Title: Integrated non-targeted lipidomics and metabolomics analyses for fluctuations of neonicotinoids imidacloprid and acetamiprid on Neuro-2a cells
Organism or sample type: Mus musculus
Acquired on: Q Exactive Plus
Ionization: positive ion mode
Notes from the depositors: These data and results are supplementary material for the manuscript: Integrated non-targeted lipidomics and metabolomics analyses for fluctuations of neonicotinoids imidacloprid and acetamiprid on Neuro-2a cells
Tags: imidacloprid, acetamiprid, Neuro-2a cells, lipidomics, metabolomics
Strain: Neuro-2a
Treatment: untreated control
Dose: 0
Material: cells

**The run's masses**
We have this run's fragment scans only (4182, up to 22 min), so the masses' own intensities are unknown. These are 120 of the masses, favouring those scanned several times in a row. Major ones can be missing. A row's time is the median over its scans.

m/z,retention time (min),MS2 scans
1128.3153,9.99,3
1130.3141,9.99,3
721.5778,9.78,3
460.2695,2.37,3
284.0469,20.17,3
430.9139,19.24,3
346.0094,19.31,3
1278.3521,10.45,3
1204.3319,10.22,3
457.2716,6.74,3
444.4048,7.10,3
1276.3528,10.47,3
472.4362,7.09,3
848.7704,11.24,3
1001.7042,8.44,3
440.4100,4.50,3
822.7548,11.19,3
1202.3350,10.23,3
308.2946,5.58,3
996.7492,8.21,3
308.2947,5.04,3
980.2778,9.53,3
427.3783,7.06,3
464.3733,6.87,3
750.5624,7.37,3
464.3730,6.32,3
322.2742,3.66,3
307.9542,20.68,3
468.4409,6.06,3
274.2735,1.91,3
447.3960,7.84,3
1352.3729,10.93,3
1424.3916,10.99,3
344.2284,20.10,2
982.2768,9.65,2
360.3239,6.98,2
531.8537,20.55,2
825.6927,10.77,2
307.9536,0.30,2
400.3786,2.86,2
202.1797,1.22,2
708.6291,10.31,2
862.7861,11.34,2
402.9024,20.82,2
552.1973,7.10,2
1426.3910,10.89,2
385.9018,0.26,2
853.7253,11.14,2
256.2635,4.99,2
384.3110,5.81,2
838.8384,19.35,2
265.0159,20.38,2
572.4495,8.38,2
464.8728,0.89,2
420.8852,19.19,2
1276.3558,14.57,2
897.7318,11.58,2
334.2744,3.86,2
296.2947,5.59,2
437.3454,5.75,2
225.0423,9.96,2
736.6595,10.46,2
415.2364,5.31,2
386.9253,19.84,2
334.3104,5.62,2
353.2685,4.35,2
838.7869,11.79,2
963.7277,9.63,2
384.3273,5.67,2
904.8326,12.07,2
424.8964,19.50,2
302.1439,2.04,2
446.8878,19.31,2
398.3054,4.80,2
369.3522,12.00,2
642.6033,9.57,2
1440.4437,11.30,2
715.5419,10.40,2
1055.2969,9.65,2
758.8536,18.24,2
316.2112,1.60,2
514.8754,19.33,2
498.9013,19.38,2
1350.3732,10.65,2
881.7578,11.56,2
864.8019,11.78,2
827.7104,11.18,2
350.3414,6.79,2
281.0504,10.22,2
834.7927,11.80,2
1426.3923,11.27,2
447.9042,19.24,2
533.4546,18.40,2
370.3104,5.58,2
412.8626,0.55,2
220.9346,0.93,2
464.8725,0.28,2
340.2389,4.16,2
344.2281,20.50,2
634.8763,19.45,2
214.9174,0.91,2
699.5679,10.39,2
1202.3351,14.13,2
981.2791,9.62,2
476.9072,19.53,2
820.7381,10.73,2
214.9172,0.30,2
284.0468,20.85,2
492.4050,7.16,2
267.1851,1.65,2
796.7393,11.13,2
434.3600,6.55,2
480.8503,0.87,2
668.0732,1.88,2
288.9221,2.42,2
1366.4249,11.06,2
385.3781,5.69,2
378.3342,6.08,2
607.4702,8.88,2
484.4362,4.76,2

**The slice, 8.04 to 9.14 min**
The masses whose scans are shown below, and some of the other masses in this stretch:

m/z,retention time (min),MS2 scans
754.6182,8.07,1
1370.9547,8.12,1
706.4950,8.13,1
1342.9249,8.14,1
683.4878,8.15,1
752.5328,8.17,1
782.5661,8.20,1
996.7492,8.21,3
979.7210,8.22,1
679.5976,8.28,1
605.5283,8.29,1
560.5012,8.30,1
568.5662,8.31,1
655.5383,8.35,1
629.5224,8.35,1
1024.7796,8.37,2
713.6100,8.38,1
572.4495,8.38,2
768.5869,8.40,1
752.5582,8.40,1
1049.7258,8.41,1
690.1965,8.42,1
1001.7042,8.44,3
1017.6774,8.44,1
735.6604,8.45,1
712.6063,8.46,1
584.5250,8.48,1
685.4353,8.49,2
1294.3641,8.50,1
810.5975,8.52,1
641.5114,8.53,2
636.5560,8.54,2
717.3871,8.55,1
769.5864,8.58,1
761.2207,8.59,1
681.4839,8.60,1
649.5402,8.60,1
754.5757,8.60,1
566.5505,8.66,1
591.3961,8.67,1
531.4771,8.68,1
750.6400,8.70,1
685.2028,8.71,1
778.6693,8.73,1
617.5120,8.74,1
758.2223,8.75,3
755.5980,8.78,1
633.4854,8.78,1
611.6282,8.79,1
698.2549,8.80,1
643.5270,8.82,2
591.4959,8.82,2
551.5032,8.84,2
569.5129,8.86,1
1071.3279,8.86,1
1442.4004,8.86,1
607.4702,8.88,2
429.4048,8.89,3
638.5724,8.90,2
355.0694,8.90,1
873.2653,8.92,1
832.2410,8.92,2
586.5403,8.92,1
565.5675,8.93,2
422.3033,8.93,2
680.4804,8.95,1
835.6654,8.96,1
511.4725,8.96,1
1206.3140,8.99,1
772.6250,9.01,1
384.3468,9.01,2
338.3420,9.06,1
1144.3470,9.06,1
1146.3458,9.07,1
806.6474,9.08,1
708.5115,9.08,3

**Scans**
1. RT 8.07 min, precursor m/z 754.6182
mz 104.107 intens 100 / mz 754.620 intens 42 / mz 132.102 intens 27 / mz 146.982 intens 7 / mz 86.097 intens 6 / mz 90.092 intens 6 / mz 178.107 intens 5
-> Assigned ions: 132.102 C6H14NO2+, 104.107 C5H14NO+. Best ion formula, uncertain: C44H84NO8+.

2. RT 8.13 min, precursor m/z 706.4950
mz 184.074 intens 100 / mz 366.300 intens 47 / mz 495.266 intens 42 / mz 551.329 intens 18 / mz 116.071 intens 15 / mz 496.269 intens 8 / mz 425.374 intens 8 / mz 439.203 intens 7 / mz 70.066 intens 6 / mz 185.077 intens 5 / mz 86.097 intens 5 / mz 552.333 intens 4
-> By mass alone: 116.071 C5H10NO2+, 70.066 C4H8N+. Formula: undetermined. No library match.

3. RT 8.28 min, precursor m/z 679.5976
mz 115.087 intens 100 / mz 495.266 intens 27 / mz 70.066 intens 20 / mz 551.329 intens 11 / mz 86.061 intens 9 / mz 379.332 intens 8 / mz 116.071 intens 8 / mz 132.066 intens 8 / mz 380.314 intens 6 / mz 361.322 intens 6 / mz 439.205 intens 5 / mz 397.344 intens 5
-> Peaks explained: 379.332 C23H43N2O2+, 115.087 C5H11N2O+, 86.061 C4H8NO+, 70.066 C4H8N+. Ion C41H79N2O5+, likely [M+H]+ of C41H78N2O5; structure open. Confidence 0.94. Class: Carboxylic acids and derivatives.
Chance of each structure for C41H78N2O5 [M+H]+:
- 0.13 CCCCCCCCC=CCCCCCCCC(=O)OC(CCCCCCCCCCCCCCC)CC(=O)NC(CCCN)C(=O)O (in silico)
- 0.06 CCCCCCCCC=CCCCCCCCC(=O)OC(CCCCCCCCC)CCCCCCCC(=O)NC(CCCN)C(=O)O
- 0.03 CCCCCCCCC=CCCCCCCCC(=O)OC(CCCCCC)CCCCCCCCCCC(=O)NC(CCCN)C(=O)O (in silico)
- 0.78 other

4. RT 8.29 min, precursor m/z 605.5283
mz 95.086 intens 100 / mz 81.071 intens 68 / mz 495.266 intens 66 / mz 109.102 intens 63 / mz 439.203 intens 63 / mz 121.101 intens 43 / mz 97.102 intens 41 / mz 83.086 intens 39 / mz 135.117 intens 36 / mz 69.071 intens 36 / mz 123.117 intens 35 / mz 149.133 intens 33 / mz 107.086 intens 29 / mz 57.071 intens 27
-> By mass alone: 121.101 C9H13+, 109.102 C8H13+, 97.102 C7H13+, 95.086 C7H11+, 81.071 C6H9+. Formula: undetermined. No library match.

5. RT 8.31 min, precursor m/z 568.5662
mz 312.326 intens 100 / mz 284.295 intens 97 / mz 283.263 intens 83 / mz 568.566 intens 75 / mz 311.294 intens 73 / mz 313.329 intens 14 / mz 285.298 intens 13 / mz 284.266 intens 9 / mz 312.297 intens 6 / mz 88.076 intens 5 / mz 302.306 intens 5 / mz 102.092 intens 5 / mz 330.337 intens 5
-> Assigned ions: 312.326 C20H42NO+, 284.295 C18H38NO+, 283.263 C18H35O2+. The ion is C36H74NO3+. Confidence 0.99. Class: Fatty Acyls.

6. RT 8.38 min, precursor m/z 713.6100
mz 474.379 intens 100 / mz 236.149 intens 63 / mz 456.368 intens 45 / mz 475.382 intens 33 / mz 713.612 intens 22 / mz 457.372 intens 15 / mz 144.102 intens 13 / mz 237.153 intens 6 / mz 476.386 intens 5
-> Best ion formula, uncertain: C42H82NO7+.

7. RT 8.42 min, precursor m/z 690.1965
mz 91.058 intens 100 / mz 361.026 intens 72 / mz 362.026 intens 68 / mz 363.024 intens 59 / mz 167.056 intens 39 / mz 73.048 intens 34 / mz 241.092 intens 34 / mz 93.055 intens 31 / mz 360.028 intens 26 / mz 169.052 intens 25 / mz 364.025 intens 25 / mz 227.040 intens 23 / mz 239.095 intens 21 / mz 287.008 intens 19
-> By mass alone: 93.055 C3H9O3+. Formula: undetermined. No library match.

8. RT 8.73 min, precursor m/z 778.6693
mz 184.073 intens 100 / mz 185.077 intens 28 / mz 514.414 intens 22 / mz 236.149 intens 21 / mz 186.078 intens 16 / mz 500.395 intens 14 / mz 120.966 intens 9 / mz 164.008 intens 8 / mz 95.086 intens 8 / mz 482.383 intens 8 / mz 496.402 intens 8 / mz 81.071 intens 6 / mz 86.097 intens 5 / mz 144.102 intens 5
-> By mass alone: 95.086 C7H11+, 86.097 C5H12N+, 81.071 C6H9+. Formula: undetermined. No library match.

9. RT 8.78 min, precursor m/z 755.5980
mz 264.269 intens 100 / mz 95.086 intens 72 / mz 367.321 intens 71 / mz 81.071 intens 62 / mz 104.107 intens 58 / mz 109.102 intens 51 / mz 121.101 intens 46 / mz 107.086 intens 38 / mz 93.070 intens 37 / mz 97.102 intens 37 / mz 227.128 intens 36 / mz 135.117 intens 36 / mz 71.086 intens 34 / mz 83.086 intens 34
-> By mass alone: 121.101 C9H13+, 109.102 C8H13+, 104.107 C5H14NO+, 95.086 C7H11+, 81.071 C6H9+. Formula: undetermined. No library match.

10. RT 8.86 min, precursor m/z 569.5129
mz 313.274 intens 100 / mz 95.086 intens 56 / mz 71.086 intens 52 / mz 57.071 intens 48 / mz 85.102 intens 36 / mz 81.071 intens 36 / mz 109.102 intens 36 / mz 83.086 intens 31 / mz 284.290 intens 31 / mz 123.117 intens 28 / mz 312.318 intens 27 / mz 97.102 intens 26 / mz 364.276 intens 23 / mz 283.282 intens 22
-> Fragments: 313.274 C19H37O3+, 95.086 C7H11+, 71.086 C5H11+, 57.071 C4H9+. Ion C35H69O5+, likely [M+H]+ of C35H68O5; structure open. Confidence 0.94. Class: Glycerolipids.

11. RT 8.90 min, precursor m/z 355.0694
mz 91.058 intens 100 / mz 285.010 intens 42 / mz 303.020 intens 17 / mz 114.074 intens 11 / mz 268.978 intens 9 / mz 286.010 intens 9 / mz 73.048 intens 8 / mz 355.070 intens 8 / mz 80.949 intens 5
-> Reads as siloxane background ion. Confidence 0.95.

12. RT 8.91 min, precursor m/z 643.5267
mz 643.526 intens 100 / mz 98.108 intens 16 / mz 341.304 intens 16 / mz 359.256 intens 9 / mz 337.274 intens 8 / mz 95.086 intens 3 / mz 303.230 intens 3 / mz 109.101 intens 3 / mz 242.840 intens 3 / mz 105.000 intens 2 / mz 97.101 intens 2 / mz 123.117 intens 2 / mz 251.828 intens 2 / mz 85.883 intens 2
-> Assigned product ions: 359.256 C21H36NaO3+, 303.230 C18H32NaO2+, 109.101 C8H13+, 95.086 C7H11+. The ion is C39H72NaO5+.

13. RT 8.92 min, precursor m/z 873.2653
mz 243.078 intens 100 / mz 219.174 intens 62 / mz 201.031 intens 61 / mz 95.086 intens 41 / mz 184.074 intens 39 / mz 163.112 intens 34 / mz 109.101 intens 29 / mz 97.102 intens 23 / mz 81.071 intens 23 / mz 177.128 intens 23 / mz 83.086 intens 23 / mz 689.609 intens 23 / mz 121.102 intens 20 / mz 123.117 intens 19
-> By mass alone: 109.101 C8H13+, 97.102 C7H13+, 95.086 C7H11+, 83.086 C6H11+, 81.071 C6H9+. Formula: undetermined. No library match.

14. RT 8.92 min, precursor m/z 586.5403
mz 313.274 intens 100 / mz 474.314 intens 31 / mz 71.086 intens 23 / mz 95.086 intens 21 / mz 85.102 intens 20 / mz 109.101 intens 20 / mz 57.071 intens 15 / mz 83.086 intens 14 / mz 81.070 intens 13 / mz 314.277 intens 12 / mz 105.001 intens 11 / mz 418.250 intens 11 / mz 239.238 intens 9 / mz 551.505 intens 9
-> Elutes with scan 10, and together they fit one molecule, C35H68O5, as [M+H]+ there and [M+NH4]+ here. Fragments: 313.274 C19H37O3+, 109.101 C8H13+, 95.086 C7H11+, 85.102 C6H13+, 71.086 C5H11+, 57.071 C4H9+. Fragments are those of a diacylglycerol. Mass fits DG 16:0_16:0, C35H68O5, as [M+NH4]+. The spectrum gives chain length, not branching or attachment site.

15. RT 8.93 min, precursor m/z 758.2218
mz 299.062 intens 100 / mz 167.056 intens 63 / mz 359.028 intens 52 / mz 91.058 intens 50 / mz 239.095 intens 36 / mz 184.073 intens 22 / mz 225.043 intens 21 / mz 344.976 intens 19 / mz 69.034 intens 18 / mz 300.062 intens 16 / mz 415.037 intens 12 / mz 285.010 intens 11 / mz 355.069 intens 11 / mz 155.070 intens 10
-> Reads as siloxane background ion. Confidence 0.95.

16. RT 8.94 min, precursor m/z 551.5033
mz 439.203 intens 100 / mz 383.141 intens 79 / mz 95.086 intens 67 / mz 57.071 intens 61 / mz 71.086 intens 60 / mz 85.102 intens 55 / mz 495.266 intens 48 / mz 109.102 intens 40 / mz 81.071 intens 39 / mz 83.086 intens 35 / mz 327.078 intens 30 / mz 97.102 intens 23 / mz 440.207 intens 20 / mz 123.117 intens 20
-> Comes out with scan 14, and the two masses fit one molecule, C35H68O5, as [M+NH4]+ there and [M+H-H2O]+ here. That would make the ion C35H67O4+.

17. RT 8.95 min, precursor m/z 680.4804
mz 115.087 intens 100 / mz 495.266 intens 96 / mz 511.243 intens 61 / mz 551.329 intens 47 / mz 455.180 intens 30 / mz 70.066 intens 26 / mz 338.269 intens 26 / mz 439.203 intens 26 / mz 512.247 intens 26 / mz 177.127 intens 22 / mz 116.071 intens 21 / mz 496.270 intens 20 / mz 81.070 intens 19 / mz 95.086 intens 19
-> Best ion formula, uncertain: C42H67NO4P+. This ion alone may not settle the call.

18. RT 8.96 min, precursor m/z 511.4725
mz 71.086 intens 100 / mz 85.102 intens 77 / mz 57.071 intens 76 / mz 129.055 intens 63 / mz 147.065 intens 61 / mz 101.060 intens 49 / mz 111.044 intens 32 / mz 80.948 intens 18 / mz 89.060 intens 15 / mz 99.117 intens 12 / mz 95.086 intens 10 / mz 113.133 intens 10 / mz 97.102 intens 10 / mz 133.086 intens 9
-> Fragment formulas: 129.055 C6H9O3+, 85.102 C6H13+, 71.086 C5H11+, 57.071 C4H9+. The ion is C32H63O4+. Confidence 0.98. Class: Fatty Acyls.

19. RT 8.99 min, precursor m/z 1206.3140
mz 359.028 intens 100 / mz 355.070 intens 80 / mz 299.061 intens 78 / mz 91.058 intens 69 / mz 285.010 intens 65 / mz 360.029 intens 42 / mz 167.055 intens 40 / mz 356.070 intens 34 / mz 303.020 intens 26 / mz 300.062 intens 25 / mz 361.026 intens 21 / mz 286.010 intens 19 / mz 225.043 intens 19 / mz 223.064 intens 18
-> Reads as siloxane background ion. Confidence 0.95.

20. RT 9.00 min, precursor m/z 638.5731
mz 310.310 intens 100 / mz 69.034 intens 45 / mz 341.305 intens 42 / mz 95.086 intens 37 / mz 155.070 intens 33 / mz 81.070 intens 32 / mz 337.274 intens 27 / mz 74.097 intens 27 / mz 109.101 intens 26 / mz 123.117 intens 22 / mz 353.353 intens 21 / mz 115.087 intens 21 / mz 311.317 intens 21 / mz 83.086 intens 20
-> The ion is C39H76NO5+. Confidence 0.95. Class: Glycerolipids. A better scan would help confirm this.

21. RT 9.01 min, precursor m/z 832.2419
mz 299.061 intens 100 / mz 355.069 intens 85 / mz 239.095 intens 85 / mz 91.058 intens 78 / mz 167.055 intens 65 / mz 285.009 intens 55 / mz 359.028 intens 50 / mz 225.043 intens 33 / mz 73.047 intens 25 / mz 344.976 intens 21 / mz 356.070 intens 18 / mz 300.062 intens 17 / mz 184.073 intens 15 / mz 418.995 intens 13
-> Reads as siloxane background ion. Confidence 0.95.

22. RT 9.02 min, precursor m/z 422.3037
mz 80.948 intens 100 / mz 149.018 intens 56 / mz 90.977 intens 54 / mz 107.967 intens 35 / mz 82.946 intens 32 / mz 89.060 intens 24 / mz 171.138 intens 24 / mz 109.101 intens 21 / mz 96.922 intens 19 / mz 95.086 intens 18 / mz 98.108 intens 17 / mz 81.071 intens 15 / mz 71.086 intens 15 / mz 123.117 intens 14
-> By mass alone: 109.101 C8H13+, 95.086 C7H11+, 89.060 C4H9O2+, 81.071 C6H9+, 71.086 C5H11+. Formula: undetermined. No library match.

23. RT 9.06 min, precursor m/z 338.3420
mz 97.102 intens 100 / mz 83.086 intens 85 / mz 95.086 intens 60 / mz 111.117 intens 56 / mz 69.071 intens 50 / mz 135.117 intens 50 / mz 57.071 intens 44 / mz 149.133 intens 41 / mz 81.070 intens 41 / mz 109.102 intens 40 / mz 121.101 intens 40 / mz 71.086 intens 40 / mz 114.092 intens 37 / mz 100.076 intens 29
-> Peaks explained: 97.102 C7H13+, 95.086 C7H11+, 83.086 C6H11+. The ion is C22H44NO+. Confidence 0.97. Class: Fatty Acyls.

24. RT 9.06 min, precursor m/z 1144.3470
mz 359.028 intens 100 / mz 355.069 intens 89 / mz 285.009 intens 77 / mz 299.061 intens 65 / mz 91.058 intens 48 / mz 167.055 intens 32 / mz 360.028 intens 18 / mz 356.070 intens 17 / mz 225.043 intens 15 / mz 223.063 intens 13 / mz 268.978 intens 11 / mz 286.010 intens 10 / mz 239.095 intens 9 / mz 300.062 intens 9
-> Reads as siloxane background ion. Confidence 0.95.

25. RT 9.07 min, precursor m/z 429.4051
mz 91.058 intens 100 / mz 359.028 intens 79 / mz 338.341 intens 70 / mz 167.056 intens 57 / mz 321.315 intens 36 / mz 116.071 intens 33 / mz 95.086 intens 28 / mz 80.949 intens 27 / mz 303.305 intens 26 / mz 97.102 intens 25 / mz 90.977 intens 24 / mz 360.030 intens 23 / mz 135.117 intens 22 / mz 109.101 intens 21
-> By mass alone: 135.117 C10H15+, 116.071 C5H10NO2+, 109.101 C8H13+, 97.102 C7H13+, 95.086 C7H11+. Formula: undetermined. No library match.

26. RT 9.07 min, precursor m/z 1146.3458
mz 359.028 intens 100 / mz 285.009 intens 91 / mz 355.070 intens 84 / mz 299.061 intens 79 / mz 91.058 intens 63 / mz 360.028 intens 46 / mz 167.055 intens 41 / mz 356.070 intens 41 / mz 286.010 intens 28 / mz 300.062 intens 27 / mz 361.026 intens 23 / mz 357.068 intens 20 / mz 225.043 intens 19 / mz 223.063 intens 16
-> Reads as siloxane background ion. Confidence 0.95.

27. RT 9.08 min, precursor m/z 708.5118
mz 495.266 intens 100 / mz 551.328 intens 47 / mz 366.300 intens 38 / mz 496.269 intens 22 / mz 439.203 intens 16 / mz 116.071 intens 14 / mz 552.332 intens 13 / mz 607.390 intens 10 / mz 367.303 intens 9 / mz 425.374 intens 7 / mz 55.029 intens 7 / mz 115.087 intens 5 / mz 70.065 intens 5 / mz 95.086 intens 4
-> By mass alone: 116.071 C5H10NO2+, 115.087 C5H11N2O+, 70.065 C4H8N+, 55.029 C2H3N2+. Formula: undetermined. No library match.

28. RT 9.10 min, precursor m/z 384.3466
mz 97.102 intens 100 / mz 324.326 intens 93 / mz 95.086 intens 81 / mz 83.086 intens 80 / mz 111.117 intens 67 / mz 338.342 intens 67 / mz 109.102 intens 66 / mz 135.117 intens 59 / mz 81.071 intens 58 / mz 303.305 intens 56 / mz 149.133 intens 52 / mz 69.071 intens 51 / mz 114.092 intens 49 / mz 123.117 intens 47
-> Peaks explained: 97.102 C7H13+, 95.086 C7H11+, 83.086 C6H11+. Ion C23H46NO3+, likely [M+H]+ of C23H45NO3; structure open. Confidence 0.95.

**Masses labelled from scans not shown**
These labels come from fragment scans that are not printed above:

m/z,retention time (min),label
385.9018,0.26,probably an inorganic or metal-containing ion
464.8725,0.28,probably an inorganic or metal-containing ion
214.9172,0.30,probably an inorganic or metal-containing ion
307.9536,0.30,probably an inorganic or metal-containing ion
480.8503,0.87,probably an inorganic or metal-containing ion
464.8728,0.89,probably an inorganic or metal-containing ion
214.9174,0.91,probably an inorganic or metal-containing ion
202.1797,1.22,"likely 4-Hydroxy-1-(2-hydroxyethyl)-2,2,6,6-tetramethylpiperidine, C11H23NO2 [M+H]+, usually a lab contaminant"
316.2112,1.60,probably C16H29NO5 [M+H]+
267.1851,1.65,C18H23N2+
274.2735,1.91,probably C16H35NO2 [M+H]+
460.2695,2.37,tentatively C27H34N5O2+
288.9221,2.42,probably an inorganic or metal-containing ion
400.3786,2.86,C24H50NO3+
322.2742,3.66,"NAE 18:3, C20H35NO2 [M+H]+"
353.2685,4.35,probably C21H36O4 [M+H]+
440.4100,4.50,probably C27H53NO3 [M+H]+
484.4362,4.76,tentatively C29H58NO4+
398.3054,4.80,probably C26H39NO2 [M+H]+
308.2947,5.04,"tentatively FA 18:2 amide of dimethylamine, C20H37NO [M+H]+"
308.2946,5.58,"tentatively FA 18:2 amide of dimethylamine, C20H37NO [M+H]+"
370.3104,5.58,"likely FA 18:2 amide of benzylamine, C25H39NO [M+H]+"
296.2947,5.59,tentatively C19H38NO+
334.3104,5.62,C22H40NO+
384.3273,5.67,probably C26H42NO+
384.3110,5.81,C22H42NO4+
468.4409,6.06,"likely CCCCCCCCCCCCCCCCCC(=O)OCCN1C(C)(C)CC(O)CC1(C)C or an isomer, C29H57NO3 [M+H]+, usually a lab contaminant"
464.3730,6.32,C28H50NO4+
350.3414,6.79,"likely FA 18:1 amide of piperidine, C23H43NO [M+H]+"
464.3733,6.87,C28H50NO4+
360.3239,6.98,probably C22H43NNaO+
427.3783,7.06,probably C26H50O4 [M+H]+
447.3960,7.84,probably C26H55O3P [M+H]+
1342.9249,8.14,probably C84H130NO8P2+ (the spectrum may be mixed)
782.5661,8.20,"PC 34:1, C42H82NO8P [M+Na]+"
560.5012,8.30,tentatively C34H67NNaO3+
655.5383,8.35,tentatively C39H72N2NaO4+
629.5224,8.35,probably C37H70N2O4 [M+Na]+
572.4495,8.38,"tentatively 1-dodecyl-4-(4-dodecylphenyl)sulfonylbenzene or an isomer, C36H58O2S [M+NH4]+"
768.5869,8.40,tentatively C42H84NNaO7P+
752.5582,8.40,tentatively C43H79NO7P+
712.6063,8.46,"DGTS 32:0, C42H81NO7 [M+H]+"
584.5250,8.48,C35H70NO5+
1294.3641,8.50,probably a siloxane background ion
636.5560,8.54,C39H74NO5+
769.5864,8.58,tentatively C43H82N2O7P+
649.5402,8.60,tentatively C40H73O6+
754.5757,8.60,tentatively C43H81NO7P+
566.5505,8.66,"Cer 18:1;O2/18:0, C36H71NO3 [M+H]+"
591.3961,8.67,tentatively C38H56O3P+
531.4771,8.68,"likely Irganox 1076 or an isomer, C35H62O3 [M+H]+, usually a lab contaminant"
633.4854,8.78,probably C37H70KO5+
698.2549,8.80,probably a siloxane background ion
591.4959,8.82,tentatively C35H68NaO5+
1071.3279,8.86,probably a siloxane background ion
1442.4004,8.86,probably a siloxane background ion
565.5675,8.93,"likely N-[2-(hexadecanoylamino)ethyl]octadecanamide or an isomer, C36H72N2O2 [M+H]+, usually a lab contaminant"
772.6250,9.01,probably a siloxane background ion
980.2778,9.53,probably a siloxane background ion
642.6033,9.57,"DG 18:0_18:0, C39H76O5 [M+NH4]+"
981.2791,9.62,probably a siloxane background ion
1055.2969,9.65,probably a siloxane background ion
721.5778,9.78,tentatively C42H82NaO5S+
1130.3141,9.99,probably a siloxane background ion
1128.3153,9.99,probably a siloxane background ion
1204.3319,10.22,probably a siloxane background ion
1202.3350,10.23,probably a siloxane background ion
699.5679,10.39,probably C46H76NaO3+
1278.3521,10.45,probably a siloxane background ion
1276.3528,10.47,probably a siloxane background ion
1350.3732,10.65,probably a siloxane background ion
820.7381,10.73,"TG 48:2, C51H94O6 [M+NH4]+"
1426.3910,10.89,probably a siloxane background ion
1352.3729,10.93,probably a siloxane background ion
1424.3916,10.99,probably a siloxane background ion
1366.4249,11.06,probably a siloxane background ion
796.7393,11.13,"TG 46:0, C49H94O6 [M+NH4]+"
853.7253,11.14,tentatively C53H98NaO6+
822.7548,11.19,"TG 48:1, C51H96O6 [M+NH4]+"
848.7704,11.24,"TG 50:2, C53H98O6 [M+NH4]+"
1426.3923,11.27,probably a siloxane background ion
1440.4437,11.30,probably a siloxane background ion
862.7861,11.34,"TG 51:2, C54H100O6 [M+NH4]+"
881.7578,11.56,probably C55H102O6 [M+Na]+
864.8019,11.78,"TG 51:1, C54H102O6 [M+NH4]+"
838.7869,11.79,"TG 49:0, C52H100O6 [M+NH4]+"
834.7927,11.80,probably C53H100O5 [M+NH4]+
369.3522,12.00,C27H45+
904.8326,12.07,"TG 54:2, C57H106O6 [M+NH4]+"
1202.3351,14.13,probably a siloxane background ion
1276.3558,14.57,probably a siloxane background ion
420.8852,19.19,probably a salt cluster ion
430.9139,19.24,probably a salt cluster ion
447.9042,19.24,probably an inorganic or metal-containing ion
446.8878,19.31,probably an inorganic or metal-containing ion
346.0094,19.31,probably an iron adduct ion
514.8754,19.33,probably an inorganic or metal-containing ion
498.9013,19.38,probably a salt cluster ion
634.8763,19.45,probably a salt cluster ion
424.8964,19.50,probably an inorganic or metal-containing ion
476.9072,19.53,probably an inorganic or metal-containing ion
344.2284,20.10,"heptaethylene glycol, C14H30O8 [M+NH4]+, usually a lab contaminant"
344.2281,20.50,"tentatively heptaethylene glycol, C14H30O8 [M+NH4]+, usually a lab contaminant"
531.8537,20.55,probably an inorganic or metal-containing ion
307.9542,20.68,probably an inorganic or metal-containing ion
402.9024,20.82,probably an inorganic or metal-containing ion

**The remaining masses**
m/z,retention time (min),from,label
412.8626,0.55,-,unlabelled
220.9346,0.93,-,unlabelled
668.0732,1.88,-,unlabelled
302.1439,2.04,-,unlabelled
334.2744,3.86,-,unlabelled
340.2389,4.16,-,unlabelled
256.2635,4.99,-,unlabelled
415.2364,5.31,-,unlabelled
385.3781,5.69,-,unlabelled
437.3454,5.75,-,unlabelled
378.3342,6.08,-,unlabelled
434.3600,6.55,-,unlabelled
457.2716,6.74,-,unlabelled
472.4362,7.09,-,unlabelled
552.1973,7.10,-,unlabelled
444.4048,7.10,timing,probably [M+NH4]+ of the molecule that gives 427.3783 (C26H50O4)
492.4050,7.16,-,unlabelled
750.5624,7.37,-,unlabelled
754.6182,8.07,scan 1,tentatively C44H84NO8+
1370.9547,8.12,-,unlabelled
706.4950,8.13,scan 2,unlabelled
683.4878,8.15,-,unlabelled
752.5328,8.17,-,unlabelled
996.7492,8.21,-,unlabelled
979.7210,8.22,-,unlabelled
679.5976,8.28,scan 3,probably C41H78N2O5 [M+H]+
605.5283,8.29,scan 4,unlabelled
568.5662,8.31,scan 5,C36H74NO3+
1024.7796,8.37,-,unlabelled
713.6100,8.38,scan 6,perhaps an isotope peak of C42H82NO7+
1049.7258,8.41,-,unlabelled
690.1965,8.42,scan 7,unlabelled
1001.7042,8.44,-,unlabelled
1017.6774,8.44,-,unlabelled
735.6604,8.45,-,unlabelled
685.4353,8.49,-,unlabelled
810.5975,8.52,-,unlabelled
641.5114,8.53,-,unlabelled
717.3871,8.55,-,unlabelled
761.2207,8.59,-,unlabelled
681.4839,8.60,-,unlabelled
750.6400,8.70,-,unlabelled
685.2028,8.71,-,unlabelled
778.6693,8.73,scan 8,unlabelled
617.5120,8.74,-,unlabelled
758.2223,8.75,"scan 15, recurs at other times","probably a siloxane background ion (perhaps background, or a peak's tail)"
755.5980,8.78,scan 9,unlabelled
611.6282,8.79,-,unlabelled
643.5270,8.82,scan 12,probably C39H72NaO5+
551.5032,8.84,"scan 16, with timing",probably [M+H-H2O]+ of the molecule that gives 586.5403 (DG 16:0_16:0)
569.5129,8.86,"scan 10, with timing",probably [M+H]+ of the molecule that gives 586.5403 (DG 16:0_16:0)
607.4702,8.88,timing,probably [M+K]+ of the molecule that gives 586.5403 (DG 16:0_16:0)
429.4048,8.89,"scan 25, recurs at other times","unlabelled (perhaps background, or a peak's tail)"
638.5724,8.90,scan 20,probably C39H76NO5+
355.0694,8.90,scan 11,probably a siloxane background ion
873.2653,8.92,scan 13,unlabelled
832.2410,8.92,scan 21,probably a siloxane background ion
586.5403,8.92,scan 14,"DG 16:0_16:0, C35H68O5 [M+NH4]+"
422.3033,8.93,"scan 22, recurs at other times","unlabelled (perhaps background, or a peak's tail)"
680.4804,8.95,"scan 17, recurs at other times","tentatively C42H67NO4P+ (perhaps background, or a peak's tail)"
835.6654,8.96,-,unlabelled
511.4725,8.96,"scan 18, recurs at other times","C32H63O4+ (perhaps background, or a peak's tail)"
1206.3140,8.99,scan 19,probably a siloxane background ion
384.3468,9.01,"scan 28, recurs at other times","probably C23H45NO3 [M+H]+ (perhaps background, or a peak's tail)"
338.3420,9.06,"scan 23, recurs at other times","C22H44NO+ (perhaps background, or a peak's tail)"
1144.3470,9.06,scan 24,probably a siloxane background ion
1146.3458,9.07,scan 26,probably a siloxane background ion
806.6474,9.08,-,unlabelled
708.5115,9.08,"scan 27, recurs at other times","unlabelled (perhaps background, or a peak's tail)"
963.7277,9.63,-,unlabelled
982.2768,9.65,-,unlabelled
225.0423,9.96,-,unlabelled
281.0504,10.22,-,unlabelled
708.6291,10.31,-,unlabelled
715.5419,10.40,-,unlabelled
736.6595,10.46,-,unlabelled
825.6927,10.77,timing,probably [M+Na]+ of the molecule that gives 820.7381 (TG 48:2)
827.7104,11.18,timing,probably [M+Na]+ of the molecule that gives 822.7548 (TG 48:1)
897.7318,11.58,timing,probably [M+K]+ of the molecule that gives 881.7578 (C55H102O6)
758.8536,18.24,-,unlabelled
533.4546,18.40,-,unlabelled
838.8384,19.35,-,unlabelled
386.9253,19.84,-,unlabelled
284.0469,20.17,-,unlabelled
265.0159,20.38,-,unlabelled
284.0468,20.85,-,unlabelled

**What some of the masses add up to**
- At 7.06 min, 2 masses probably come from one molecule, C26H50O4: 427.3783 [M+H]+ and 444.4048 [M+NH4]+.
- At 8.92 min, 4 masses probably come from one molecule, DG 16:0_16:0 (C35H68O5): 586.5403 [M+NH4]+, 569.5129 [M+H]+, 607.4702 [M+K]+ and 551.5032 [M+H-H2O]+.
- At 10.73 min, 2 masses probably come from one molecule, TG 48:2 (C51H94O6): 820.7381 [M+NH4]+ and 825.6927 [M+Na]+.
- At 11.19 min, 2 masses probably come from one molecule, TG 48:1 (C51H96O6): 822.7548 [M+NH4]+ and 827.7104 [M+Na]+.
- At 11.56 min, 2 masses probably come from one molecule, C55H102O6: 881.7578 [M+Na]+ and 897.7318 [M+K]+.